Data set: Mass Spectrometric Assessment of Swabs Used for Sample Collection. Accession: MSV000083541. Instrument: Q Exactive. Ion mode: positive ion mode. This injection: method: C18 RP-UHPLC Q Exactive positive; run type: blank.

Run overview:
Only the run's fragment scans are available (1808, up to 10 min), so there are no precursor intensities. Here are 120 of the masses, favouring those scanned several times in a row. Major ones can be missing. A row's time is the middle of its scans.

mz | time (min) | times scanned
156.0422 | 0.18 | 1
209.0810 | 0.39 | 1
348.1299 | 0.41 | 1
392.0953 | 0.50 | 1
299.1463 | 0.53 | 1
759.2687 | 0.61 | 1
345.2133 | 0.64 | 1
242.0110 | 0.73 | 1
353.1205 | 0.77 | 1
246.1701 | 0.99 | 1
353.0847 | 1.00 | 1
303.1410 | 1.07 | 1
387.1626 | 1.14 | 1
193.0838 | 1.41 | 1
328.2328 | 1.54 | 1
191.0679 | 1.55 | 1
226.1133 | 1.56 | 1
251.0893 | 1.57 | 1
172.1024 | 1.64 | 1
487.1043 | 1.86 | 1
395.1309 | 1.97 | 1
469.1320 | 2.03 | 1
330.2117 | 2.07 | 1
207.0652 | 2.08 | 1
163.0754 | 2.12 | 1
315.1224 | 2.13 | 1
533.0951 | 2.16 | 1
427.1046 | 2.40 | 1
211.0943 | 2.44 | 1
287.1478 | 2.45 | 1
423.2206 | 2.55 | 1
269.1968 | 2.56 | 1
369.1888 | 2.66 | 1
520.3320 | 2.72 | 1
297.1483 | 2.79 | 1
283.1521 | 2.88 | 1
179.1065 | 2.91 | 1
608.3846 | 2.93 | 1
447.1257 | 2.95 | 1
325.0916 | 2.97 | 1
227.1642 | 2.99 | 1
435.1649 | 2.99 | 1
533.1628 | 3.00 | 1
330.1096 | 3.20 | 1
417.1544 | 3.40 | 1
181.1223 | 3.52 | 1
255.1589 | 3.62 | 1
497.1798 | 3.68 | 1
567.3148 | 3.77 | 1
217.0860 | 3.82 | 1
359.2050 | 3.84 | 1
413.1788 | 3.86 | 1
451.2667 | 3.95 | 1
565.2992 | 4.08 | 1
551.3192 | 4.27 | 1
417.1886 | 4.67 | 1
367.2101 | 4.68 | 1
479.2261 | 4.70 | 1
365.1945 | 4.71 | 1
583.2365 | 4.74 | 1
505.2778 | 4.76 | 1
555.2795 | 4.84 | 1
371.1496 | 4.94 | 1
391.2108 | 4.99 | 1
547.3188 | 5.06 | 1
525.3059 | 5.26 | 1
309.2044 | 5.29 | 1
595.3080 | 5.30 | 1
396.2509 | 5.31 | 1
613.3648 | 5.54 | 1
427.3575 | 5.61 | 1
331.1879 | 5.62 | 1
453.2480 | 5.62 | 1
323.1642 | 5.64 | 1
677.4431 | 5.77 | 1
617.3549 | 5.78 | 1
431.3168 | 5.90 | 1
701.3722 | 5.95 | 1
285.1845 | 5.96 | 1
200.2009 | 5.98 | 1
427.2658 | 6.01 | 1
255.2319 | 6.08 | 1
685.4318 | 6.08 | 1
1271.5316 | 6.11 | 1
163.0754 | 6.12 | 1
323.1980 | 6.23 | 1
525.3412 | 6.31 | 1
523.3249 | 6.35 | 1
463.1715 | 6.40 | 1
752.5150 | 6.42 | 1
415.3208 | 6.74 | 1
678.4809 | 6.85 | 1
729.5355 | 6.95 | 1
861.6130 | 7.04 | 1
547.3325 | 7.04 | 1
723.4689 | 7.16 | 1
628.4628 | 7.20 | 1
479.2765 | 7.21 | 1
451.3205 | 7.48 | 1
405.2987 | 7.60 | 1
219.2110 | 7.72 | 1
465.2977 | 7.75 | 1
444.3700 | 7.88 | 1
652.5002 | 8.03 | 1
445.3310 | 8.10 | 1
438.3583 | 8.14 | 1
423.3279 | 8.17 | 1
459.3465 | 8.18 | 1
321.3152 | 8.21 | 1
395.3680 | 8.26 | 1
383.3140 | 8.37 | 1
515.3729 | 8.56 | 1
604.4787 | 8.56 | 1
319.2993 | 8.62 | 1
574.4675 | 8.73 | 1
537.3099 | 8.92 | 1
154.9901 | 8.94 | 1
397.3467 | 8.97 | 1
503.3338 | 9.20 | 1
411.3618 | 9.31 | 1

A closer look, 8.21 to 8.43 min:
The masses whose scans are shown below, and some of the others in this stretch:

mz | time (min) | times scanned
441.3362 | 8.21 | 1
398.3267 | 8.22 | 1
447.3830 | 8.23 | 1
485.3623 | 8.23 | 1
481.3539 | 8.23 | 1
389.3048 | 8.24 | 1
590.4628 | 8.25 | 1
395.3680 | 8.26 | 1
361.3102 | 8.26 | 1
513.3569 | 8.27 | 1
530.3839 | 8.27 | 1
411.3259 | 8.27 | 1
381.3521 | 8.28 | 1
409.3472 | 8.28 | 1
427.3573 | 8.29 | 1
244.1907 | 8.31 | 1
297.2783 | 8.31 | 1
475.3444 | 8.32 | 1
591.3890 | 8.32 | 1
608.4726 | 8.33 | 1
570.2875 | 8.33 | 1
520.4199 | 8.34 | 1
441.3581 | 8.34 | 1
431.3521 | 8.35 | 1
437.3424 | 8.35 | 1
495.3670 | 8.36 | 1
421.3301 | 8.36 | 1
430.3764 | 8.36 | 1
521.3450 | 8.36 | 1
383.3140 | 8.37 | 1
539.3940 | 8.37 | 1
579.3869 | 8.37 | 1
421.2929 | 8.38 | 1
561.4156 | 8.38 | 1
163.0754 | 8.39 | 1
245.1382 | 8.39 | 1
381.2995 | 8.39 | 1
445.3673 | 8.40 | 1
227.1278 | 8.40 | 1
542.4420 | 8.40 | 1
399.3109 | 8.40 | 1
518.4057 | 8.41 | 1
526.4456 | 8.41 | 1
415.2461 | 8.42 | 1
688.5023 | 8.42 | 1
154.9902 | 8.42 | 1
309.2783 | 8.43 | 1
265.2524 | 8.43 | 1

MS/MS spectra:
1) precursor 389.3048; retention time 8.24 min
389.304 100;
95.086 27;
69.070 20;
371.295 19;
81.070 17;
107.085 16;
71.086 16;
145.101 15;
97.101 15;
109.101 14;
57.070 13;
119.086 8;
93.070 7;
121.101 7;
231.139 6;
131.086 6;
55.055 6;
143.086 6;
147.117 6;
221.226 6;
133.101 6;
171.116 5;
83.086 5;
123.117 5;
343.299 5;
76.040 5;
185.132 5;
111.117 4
Ion formula C25H41O3+; adduct and structure open.
Peak formulas, by exact mass:
389.304 = C25H41O3+ precursor
371.295 = C25H39O2+ (H2O lost)
343.299 = C24H39O+ (CH2O2 lost)
231.139 = C15H19O2+
221.226 = C16H29+
185.132 = C14H17+
171.116 = C13H15+
147.117 = C11H15+
145.101 = C11H13+
143.086 = C11H11+
133.101 = C10H13+
131.086 = C10H11+
123.117 = C9H15+
119.086 = C9H11+
111.117 = C8H15+
109.101 = C8H13+
107.085 = C8H11+
97.101 = C7H13+
95.086 = C7H11+
93.070 = C7H9+
83.086 = C6H11+
81.070 = C6H9+
71.086 = C5H11+
69.070 = C5H9+
57.070 = C4H9+
55.055 = C4H7+

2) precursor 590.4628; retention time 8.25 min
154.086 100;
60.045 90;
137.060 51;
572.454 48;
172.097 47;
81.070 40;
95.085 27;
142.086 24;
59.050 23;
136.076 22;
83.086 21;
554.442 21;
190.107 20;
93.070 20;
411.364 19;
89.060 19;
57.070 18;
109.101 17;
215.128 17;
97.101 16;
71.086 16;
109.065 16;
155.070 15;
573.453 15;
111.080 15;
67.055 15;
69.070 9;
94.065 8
C32H64NO8+; most likely C32H63NO8 as [M+H]+. No structure assigned.
Peak formulas, by exact mass:
572.454 = C32H62NO7+ (H2O lost)
554.442 = C32H60NO6+ (2 H2O lost)
215.128 = C11H19O4+
190.107 = C8H16NO4+
172.097 = C8H14NO3+
155.070 = C8H11O3+
154.086 = C8H12NO2+
142.086 = C7H12NO2+
137.060 = C8H9O2+
136.076 = C8H10NO+
111.080 = C7H11O+
109.101 = C8H13+
109.065 = C7H9O+
97.101 = C7H13+
95.085 = C7H11+
94.065 = C6H8N+
93.070 = C7H9+
83.086 = C6H11+
81.070 = C6H9+
71.086 = C5H11+
69.070 = C5H9+
67.055 = C5H7+
60.045 = C2H6NO+
59.050 = C3H7O+
57.070 = C4H9+

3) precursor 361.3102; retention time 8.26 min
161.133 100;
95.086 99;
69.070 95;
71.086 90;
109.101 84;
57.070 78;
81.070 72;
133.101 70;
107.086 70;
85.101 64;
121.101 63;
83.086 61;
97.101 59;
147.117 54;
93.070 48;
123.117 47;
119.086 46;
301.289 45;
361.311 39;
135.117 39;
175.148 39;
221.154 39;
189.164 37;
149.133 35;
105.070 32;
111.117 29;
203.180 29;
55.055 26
Best ion formula, uncertain: C24H41O2+.
Peak formulas, by exact mass:
361.311 = C24H41O2+ precursor
301.289 = C22H37+ (C2H4O2 lost)
221.154 = C14H21O2+
203.180 = C15H23+
189.164 = C14H21+
175.148 = C13H19+
161.133 = C12H17+
149.133 = C11H17+
147.117 = C11H15+
135.117 = C10H15+
133.101 = C10H13+
123.117 = C9H15+
119.086 = C9H11+
111.117 = C8H15+
109.101 = C8H13+
107.086 = C8H11+
105.070 = C8H9+
97.101 = C7H13+
95.086 = C7H11+
93.070 = C7H9+
85.101 = C6H13+
83.086 = C6H11+
81.070 = C6H9+
71.086 = C5H11+
69.070 = C5H9+
57.070 = C4H9+
55.055 = C4H7+

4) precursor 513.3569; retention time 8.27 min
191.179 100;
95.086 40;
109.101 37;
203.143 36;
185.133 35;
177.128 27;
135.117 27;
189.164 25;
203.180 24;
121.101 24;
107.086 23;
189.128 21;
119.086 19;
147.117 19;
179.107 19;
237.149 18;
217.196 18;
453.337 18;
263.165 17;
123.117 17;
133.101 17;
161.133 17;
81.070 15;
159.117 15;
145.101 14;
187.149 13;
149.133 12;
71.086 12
Level 4: C32H48O5 | [M+H]+.
Peak formulas, by exact mass:
453.337 = C30H45O3+ (C2H4O2 lost)
263.165 = C16H23O3+
237.149 = C14H21O3+
217.196 = C16H25+
203.180 = C15H23+
203.143 = C14H19O+
191.179 = C14H23+
189.164 = C14H21+
189.128 = C13H17O+
187.149 = C14H19+
185.133 = C14H17+
179.107 = C11H15O2+
177.128 = C12H17O+
161.133 = C12H17+
159.117 = C12H15+
149.133 = C11H17+
147.117 = C11H15+
145.101 = C11H13+
135.117 = C10H15+
133.101 = C10H13+
123.117 = C9H15+
119.086 = C9H11+
109.101 = C8H13+
107.086 = C8H11+
95.086 = C7H11+
81.070 = C6H9+
71.086 = C5H11+

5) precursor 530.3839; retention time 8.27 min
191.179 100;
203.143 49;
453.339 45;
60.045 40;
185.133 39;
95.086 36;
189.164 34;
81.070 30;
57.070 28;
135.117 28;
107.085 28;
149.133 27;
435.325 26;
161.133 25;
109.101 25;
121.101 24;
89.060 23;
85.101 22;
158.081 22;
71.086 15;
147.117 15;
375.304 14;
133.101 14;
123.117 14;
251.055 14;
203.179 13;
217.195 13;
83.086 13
Comes out with scan 4, and the two masses fit one molecule, C32H48O5, as [M+H]+ there and [M+NH4]+ here. That would make the ion C32H52NO5+.
Peak formulas, by exact mass:
435.325 = C30H43O2+
217.195 = C16H25+
203.179 = C15H23+
203.143 = C14H19O+
191.179 = C14H23+
189.164 = C14H21+
185.133 = C14H17+
161.133 = C12H17+
158.081 = C7H12NO3+
149.133 = C11H17+
147.117 = C11H15+
135.117 = C10H15+
133.101 = C10H13+
123.117 = C9H15+
109.101 = C8H13+
107.085 = C8H11+
95.086 = C7H11+
85.101 = C6H13+
83.086 = C6H11+
81.070 = C6H9+
71.086 = C5H11+
57.070 = C4H9+

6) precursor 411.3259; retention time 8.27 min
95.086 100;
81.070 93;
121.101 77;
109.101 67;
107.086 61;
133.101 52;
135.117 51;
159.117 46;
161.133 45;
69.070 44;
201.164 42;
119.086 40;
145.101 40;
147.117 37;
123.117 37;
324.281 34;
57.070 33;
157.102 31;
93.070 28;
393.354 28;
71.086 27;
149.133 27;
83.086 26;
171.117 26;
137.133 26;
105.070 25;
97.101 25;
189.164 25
Ion formula C28H43O2+; adduct and structure open.
Peak formulas, by exact mass:
324.281 = C24H36+•
201.164 = C15H21+
189.164 = C14H21+
171.117 = C13H15+
161.133 = C12H17+
159.117 = C12H15+
157.102 = C12H13+
149.133 = C11H17+
147.117 = C11H15+
145.101 = C11H13+
137.133 = C10H17+
135.117 = C10H15+
133.101 = C10H13+
123.117 = C9H15+
119.086 = C9H11+
109.101 = C8H13+
107.086 = C8H11+
105.070 = C8H9+
97.101 = C7H13+
95.086 = C7H11+
93.070 = C7H9+
83.086 = C6H11+
81.070 = C6H9+
71.086 = C5H11+
69.070 = C5H9+
57.070 = C4H9+

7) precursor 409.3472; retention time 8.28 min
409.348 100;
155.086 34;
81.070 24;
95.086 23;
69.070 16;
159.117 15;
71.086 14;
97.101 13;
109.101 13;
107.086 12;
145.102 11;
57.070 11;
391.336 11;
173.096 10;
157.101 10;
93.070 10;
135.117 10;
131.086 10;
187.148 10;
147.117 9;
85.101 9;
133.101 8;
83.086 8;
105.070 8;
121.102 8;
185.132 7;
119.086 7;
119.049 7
Best ion formula, uncertain: C29H45O+.
Peak formulas, by exact mass:
409.348 = C29H45O+ precursor
391.336 = C29H43+ (H2O lost)
187.148 = C14H19+
185.132 = C14H17+
173.096 = C12H13O+
159.117 = C12H15+
157.101 = C12H13+
155.086 = C12H11+
147.117 = C11H15+
145.102 = C11H13+
135.117 = C10H15+
133.101 = C10H13+
131.086 = C10H11+
119.086 = C9H11+
119.049 = C8H7O+
109.101 = C8H13+
107.086 = C8H11+
105.070 = C8H9+
97.101 = C7H13+
95.086 = C7H11+
93.070 = C7H9+
85.101 = C6H13+
83.086 = C6H11+
81.070 = C6H9+
71.086 = C5H11+
69.070 = C5H9+
57.070 = C4H9+

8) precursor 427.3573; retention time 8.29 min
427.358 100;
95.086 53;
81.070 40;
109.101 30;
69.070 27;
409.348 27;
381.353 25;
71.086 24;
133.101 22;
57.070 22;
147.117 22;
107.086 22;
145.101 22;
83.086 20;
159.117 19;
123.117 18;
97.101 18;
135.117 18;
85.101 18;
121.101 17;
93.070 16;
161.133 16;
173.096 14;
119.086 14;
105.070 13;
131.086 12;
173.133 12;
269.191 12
Ion formula C29H47O2+; adduct and structure open.
Peak formulas, by exact mass:
427.358 = C29H47O2+ precursor
409.348 = C29H45O+ (H2O lost)
381.353 = C28H45+ (CH2O2 lost)
269.191 = C19H25O+
173.133 = C13H17+
173.096 = C12H13O+
161.133 = C12H17+
159.117 = C12H15+
147.117 = C11H15+
145.101 = C11H13+
135.117 = C10H15+
133.101 = C10H13+
131.086 = C10H11+
123.117 = C9H15+
119.086 = C9H11+
109.101 = C8H13+
107.086 = C8H11+
105.070 = C8H9+
97.101 = C7H13+
95.086 = C7H11+
93.070 = C7H9+
85.101 = C6H13+
83.086 = C6H11+
81.070 = C6H9+
71.086 = C5H11+
69.070 = C5H9+
57.070 = C4H9+
Ranked candidates for C29H46O2 [M+H]+:
CCC(CCC(C)C1CCC2(C)C1CCC1C2CC(=O)C2=CC(=O)CCC21C)C(C)C 7%
CCC(CCC(C)C1CCC2C3=CC(=O)C4CC(=O)CCC4(C)C3CCC21C)C(C)C (in silico) 6%
not listed 87%

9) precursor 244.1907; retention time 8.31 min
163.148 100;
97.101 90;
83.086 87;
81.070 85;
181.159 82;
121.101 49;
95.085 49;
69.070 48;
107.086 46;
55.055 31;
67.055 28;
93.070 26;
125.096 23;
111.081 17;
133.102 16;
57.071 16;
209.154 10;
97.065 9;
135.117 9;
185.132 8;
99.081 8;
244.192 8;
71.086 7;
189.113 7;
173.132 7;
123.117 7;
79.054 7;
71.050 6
Ion formula C13H26NO3+; adduct and structure open.
Peak formulas, by exact mass:
244.192 = C13H26NO3+ precursor
209.154 = C13H21O2+ (H2O + NH3 lost)
181.159 = C12H21O+ (CH5NO2 lost)
173.132 = C13H17+
163.148 = C12H19+
135.117 = C10H15+
133.102 = C10H13+
123.117 = C9H15+
111.081 = C7H11O+
107.086 = C8H11+
99.081 = C6H11O+
97.101 = C7H13+
97.065 = C6H9O+
95.085 = C7H11+
93.070 = C7H9+
83.086 = C6H11+
81.070 = C6H9+
79.054 = C6H7+
71.086 = C5H11+
71.050 = C4H7O+
69.070 = C5H9+
67.055 = C5H7+
57.071 = C4H9+
55.055 = C4H7+

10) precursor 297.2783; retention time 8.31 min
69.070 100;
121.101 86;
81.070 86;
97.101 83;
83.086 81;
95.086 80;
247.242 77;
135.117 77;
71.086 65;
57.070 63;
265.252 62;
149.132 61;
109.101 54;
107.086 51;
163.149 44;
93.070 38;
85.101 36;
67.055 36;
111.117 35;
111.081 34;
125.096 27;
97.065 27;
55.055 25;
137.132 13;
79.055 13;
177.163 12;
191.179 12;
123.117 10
Ion formula C19H37O2+; adduct and structure open. Likely class: Fatty Acyls.
Peak formulas, by exact mass:
265.252 = C18H33O+ (CH4O lost)
247.242 = C18H31+
163.149 = C12H19+
149.132 = C11H17+
137.132 = C10H17+
135.117 = C10H15+
123.117 = C9H15+
111.117 = C8H15+
111.081 = C7H11O+
109.101 = C8H13+
107.086 = C8H11+
97.101 = C7H13+
97.065 = C6H9O+
95.086 = C7H11+
93.070 = C7H9+
85.101 = C6H13+
83.086 = C6H11+
81.070 = C6H9+
79.055 = C6H7+
71.086 = C5H11+
69.070 = C5H9+
67.055 = C5H7+
57.070 = C4H9+
55.055 = C4H7+

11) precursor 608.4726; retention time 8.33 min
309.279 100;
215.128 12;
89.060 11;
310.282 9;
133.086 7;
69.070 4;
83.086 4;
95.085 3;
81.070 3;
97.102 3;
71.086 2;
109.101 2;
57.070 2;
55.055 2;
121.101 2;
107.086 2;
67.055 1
C32H66NO9+; most likely C32H62O9 as [M+NH4]+. No structure assigned.
Peak formulas, by exact mass:
309.279 = C20H37O2+
215.128 = C11H19O4+
69.070 = C5H9+
Ranked candidates for C32H62O9 [M+NH4]+:
CCCCCCCCC=CCCCCCCCC(=O)OCCOCCOCCOCCOCCOCCOCCO (in silico) 17%
not listed 83%

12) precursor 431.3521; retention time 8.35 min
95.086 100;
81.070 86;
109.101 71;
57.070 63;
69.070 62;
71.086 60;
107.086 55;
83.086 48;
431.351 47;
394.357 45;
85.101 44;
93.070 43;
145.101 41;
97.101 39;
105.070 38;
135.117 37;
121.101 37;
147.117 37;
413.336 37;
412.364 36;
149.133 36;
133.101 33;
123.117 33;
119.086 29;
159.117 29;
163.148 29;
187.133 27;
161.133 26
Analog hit: cholestan-6-oxo-3,5-diol (LMST01010126) | CC(C)CCCC(C)C1CCC2C3CC(=O)C4(O)CC(O)CCC4(C)C3CCC12C | [M+H-H2O]+ | delta +30.0106 | +CH2O. Ion formula C28H47O3+. Treat the relationship as a lead only.
Peak formulas, by exact mass:
431.351 = C28H47O3+ precursor
163.148 = C12H19+
161.133 = C12H17+
159.117 = C12H15+
149.133 = C11H17+
147.117 = C11H15+
145.101 = C11H13+
135.117 = C10H15+
133.101 = C10H13+
123.117 = C9H15+
119.086 = C9H11+
109.101 = C8H13+
107.086 = C8H11+
105.070 = C8H9+
97.101 = C7H13+
95.086 = C7H11+
93.070 = C7H9+
83.086 = C6H11+
81.070 = C6H9+
71.086 = C5H11+
69.070 = C5H9+
57.070 = C4H9+

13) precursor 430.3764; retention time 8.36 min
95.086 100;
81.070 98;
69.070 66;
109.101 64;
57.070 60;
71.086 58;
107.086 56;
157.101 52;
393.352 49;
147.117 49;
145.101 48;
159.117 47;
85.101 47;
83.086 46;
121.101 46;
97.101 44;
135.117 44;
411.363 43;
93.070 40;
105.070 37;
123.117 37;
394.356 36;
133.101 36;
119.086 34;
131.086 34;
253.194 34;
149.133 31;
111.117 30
Best ion formula, uncertain: C29H49O2+. What was isolated is the M+1 isotope of that ion.

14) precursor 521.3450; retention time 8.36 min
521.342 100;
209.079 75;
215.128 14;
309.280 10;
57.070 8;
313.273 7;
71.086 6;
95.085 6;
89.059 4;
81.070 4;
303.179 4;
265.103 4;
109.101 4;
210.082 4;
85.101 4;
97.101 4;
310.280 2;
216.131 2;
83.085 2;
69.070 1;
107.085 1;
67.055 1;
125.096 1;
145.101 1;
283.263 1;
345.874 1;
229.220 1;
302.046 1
Best ion formula, uncertain: C28H50NaO7+.
Peak formulas, by exact mass:
521.342 = C28H50NaO7+ precursor
313.273 = C19H37O3+
309.280 = C20H37O2+
303.179 = C13H28NaO6+
215.128 = C11H19O4+
209.079 = C9H14NaO4+
109.101 = C8H13+
97.101 = C7H13+
95.085 = C7H11+
85.101 = C6H13+
81.070 = C6H9+
71.086 = C5H11+
57.070 = C4H9+

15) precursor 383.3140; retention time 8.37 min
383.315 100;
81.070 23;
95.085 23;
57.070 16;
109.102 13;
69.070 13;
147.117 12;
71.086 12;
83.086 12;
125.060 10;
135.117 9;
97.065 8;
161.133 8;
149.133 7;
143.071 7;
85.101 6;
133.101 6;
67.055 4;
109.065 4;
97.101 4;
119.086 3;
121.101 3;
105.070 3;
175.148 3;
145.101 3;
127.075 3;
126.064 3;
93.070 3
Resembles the [M+H]+ spectrum of MG 16:1 (m/z 329.2686); the precursor differs by +C4H6. Likely C23H42O4, observed as [M+H]+. Treat the relationship as a lead only.
Peak formulas, by exact mass:
383.315 = C23H43O4+ precursor
175.148 = C13H19+
161.133 = C12H17+
149.133 = C11H17+
147.117 = C11H15+
145.101 = C11H13+
135.117 = C10H15+
133.101 = C10H13+
119.086 = C9H11+
109.102 = C8H13+
105.070 = C8H9+
97.101 = C7H13+
97.065 = C6H9O+
95.085 = C7H11+
93.070 = C7H9+
85.101 = C6H13+
83.086 = C6H11+
81.070 = C6H9+
71.086 = C5H11+
69.070 = C5H9+
67.055 = C5H7+
57.070 = C4H9+

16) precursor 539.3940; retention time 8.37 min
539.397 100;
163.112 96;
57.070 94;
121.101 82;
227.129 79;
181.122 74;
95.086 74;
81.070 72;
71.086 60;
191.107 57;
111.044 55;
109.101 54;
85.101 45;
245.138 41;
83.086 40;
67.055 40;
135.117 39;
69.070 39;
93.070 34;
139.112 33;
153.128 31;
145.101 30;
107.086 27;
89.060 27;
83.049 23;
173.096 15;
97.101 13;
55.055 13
Ion formula C31H55O7+; adduct and structure open.
Peak formulas, by exact mass:
539.397 = C31H55O7+ precursor
245.138 = C12H21O5+
227.129 = C12H19O4+
191.107 = C12H15O2+
181.122 = C11H17O2+
173.096 = C12H13O+
163.112 = C11H15O+
153.128 = C10H17O+
145.101 = C11H13+
139.112 = C9H15O+
135.117 = C10H15+
111.044 = C6H7O2+
109.101 = C8H13+
107.086 = C8H11+
97.101 = C7H13+
95.086 = C7H11+
93.070 = C7H9+
85.101 = C6H13+
83.086 = C6H11+
83.049 = C5H7O+
81.070 = C6H9+
71.086 = C5H11+
69.070 = C5H9+
67.055 = C5H7+
57.070 = C4H9+
55.055 = C4H7+

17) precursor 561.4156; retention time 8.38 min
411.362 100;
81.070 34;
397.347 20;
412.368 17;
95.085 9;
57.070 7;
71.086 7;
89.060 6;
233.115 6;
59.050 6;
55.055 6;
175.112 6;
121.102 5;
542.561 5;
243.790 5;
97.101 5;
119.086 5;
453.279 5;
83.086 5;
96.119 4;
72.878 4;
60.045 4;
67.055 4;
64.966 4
Best ion formula, uncertain: C34H57O6+.
Peak formulas, by exact mass:
411.362 = C29H47O+
397.347 = C28H45O+
175.112 = C12H15O+
119.086 = C9H11+
97.101 = C7H13+
95.085 = C7H11+
83.086 = C6H11+
81.070 = C6H9+
71.086 = C5H11+
59.050 = C3H7O+
57.070 = C4H9+
55.055 = C4H7+

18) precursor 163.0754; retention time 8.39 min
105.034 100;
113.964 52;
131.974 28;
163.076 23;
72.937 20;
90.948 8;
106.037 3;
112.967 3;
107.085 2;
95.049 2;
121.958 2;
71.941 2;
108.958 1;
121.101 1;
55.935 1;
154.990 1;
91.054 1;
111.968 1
Ion formula C10H11O2+; adduct and structure open.
Peak formulas, by exact mass:
163.076 = C10H11O2+ precursor
105.034 = C7H5O+ (C3H6O lost)

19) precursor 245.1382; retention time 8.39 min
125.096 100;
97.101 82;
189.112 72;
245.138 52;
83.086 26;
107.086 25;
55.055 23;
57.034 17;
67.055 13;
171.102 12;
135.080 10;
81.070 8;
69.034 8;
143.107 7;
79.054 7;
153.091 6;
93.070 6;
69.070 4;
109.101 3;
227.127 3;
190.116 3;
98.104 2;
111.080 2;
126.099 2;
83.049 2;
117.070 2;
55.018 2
Level 3: related to the [M+H]+ ion of Diethyl 2-methyl-3-oxosuccinate, CCOC(=O)C(=O)C(C)C(=O)OCC, with +C3H6 (+42.0470 Da). Formula C12H20O5, [M+H]+. The formula is firmer than the structure.
Peak formulas, by exact mass:
245.138 = C12H21O5+ precursor
189.112 = C9H17O4+ (C3H4O lost)
171.102 = C9H15O3+ (C3H6O2 lost)
153.091 = C9H13O2+ (C3H8O3 lost)
135.080 = C9H11O+
111.080 = C7H11O+
109.101 = C8H13+
107.086 = C8H11+
97.101 = C7H13+
93.070 = C7H9+
83.086 = C6H11+
81.070 = C6H9+
79.054 = C6H7+
69.070 = C5H9+
69.034 = C4H5O+
67.055 = C5H7+
57.034 = C3H5O+
55.055 = C4H7+

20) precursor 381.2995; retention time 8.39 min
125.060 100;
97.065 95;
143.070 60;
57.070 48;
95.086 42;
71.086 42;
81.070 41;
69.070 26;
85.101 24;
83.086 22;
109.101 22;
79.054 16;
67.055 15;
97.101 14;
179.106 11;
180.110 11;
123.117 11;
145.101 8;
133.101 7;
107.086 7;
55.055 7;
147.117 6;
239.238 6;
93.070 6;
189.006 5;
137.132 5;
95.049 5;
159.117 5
Ion formula C23H41O4+; adduct and structure open.
Peak formulas, by exact mass:
239.238 = C16H31O+
179.106 = C11H15O2+
159.117 = C12H15+
147.117 = C11H15+
145.101 = C11H13+
143.070 = C7H11O3+
137.132 = C10H17+
133.101 = C10H13+
125.060 = C7H9O2+
123.117 = C9H15+
109.101 = C8H13+
107.086 = C8H11+
97.101 = C7H13+
97.065 = C6H9O+
95.086 = C7H11+
95.049 = C6H7O+
93.070 = C7H9+
85.101 = C6H13+
83.086 = C6H11+
81.070 = C6H9+
79.054 = C6H7+
71.086 = C5H11+
69.070 = C5H9+
67.055 = C5H7+
57.070 = C4H9+
55.055 = C4H7+

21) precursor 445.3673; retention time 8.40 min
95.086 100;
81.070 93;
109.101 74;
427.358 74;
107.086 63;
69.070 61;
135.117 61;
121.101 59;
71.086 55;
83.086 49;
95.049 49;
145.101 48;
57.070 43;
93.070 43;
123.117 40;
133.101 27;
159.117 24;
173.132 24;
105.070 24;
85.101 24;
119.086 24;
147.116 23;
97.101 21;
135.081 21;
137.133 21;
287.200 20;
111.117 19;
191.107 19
Ion formula C29H49O3+; adduct and structure open.
Peak formulas, by exact mass:
427.358 = C29H47O2+ (H2O lost)
191.107 = C12H15O2+
173.132 = C13H17+
159.117 = C12H15+
147.116 = C11H15+
145.101 = C11H13+
137.133 = C10H17+
135.117 = C10H15+
135.081 = C9H11O+
133.101 = C10H13+
123.117 = C9H15+
119.086 = C9H11+
111.117 = C8H15+
109.101 = C8H13+
107.086 = C8H11+
105.070 = C8H9+
97.101 = C7H13+
95.086 = C7H11+
95.049 = C6H7O+
93.070 = C7H9+
85.101 = C6H13+
83.086 = C6H11+
81.070 = C6H9+
71.086 = C5H11+
69.070 = C5H9+
57.070 = C4H9+

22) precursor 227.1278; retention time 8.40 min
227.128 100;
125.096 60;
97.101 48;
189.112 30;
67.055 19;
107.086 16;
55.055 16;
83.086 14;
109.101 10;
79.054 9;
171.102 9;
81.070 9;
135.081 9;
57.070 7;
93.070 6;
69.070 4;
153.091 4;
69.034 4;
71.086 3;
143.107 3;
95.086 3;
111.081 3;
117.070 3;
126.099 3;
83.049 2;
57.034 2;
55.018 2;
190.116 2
Ion formula C12H19O4+; adduct and structure open. Possibly formed in the source.
Peak formulas, by exact mass:
227.128 = C12H19O4+ precursor
189.112 = C9H17O4+ (C3H2 lost)
171.102 = C9H15O3+ (C3H4O lost)
153.091 = C9H13O2+ (C3H6O2 lost)
143.107 = C8H15O2+ (C4H4O2 lost)
135.081 = C9H11O+ (C3H8O3 lost)
117.070 = C9H9+
111.081 = C7H11O+
109.101 = C8H13+
107.086 = C8H11+
97.101 = C7H13+
95.086 = C7H11+
93.070 = C7H9+
83.086 = C6H11+
81.070 = C6H9+
79.054 = C6H7+
71.086 = C5H11+
69.070 = C5H9+
69.034 = C4H5O+
67.055 = C5H7+
57.070 = C4H9+
55.055 = C4H7+

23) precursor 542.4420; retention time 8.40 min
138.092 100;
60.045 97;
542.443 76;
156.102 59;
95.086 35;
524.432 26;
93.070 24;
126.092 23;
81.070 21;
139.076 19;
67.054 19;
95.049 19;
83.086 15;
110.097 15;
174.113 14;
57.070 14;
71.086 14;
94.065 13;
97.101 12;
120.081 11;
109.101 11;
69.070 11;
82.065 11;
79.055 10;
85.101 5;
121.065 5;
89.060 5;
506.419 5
Best ion formula, uncertain: C31H60NO6+.
Peak formulas, by exact mass:
542.443 = C31H60NO6+ precursor
524.432 = C31H58NO5+ (H2O lost)
506.419 = C31H56NO4+ (2 H2O lost)
174.113 = C8H16NO3+
156.102 = C8H14NO2+
139.076 = C8H11O2+
138.092 = C8H12NO+
126.092 = C7H12NO+
121.065 = C8H9O+
120.081 = C8H10N+
110.097 = C7H12N+
109.101 = C8H13+
97.101 = C7H13+
95.086 = C7H11+
95.049 = C6H7O+
94.065 = C6H8N+
93.070 = C7H9+
85.101 = C6H13+
83.086 = C6H11+
82.065 = C5H8N+
81.070 = C6H9+
79.055 = C6H7+
71.086 = C5H11+
69.070 = C5H9+
67.054 = C5H7+
60.045 = C2H6NO+
57.070 = C4H9+

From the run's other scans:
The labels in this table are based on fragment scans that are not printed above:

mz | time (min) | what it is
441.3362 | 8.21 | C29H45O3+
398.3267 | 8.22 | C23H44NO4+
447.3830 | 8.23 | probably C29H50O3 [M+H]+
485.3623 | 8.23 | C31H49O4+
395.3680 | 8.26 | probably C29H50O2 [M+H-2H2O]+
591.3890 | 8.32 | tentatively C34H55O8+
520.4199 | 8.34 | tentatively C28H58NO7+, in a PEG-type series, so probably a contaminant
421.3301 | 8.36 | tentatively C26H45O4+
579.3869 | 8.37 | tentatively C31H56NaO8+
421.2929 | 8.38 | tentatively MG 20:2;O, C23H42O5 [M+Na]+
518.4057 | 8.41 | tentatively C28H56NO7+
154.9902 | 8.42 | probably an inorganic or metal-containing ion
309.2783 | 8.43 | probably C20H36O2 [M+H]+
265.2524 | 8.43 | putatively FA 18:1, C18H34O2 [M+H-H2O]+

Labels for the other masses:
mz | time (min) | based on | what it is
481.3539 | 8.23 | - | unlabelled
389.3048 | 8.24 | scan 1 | C25H41O3+
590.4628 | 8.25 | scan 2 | probably C32H63NO8 [M+H]+
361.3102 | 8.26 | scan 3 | tentatively C24H41O2+
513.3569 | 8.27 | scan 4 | probably C32H48O5 [M+H]+
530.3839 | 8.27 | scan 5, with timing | probably [M+NH4]+ of the molecule that gives 513.3569 (C32H48O5)
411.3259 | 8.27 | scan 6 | C28H43O2+
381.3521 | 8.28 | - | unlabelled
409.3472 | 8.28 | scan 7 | tentatively C29H45O+
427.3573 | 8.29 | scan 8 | C29H47O2+
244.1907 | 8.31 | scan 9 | C13H26NO3+
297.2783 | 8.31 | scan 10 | C19H37O2+
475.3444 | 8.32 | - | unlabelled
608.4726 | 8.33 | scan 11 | probably C32H62O9 [M+NH4]+, in a PEG-type series, so probably a contaminant
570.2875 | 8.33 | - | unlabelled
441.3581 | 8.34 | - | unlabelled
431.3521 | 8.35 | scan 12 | C28H47O3+
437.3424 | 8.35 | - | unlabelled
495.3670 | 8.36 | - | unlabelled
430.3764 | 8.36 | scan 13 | perhaps an isotope peak of C29H49O2+
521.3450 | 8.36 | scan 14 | tentatively C28H50NaO7+
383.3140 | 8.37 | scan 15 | probably C23H42O4 [M+H]+
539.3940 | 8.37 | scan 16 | C31H55O7+
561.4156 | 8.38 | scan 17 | tentatively C34H57O6+
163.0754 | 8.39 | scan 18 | C10H11O2+
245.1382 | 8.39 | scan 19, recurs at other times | probably C12H20O5 [M+H]+ (perhaps background, or a peak's tail)
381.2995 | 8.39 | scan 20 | C23H41O4+
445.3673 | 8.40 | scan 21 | C29H49O3+
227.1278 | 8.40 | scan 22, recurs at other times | C12H19O4+ (perhaps background, or a peak's tail)
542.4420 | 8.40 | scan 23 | tentatively C31H60NO6+
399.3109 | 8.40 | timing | probably [M+H]+ of the molecule that gives 421.2929 (tentatively MG 20:2;O)
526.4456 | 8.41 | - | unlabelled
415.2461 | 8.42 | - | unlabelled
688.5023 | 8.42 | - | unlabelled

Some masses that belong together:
- At 8.27 min, 2 masses probably come from one molecule, C32H48O5: 513.3569 [M+H]+ and 530.3839 [M+NH4]+.
- At 8.38 min, 2 masses probably come from one molecule, tentatively MG 20:2;O (C23H42O5): 421.2929 [M+Na]+ and 399.3109 [M+H]+.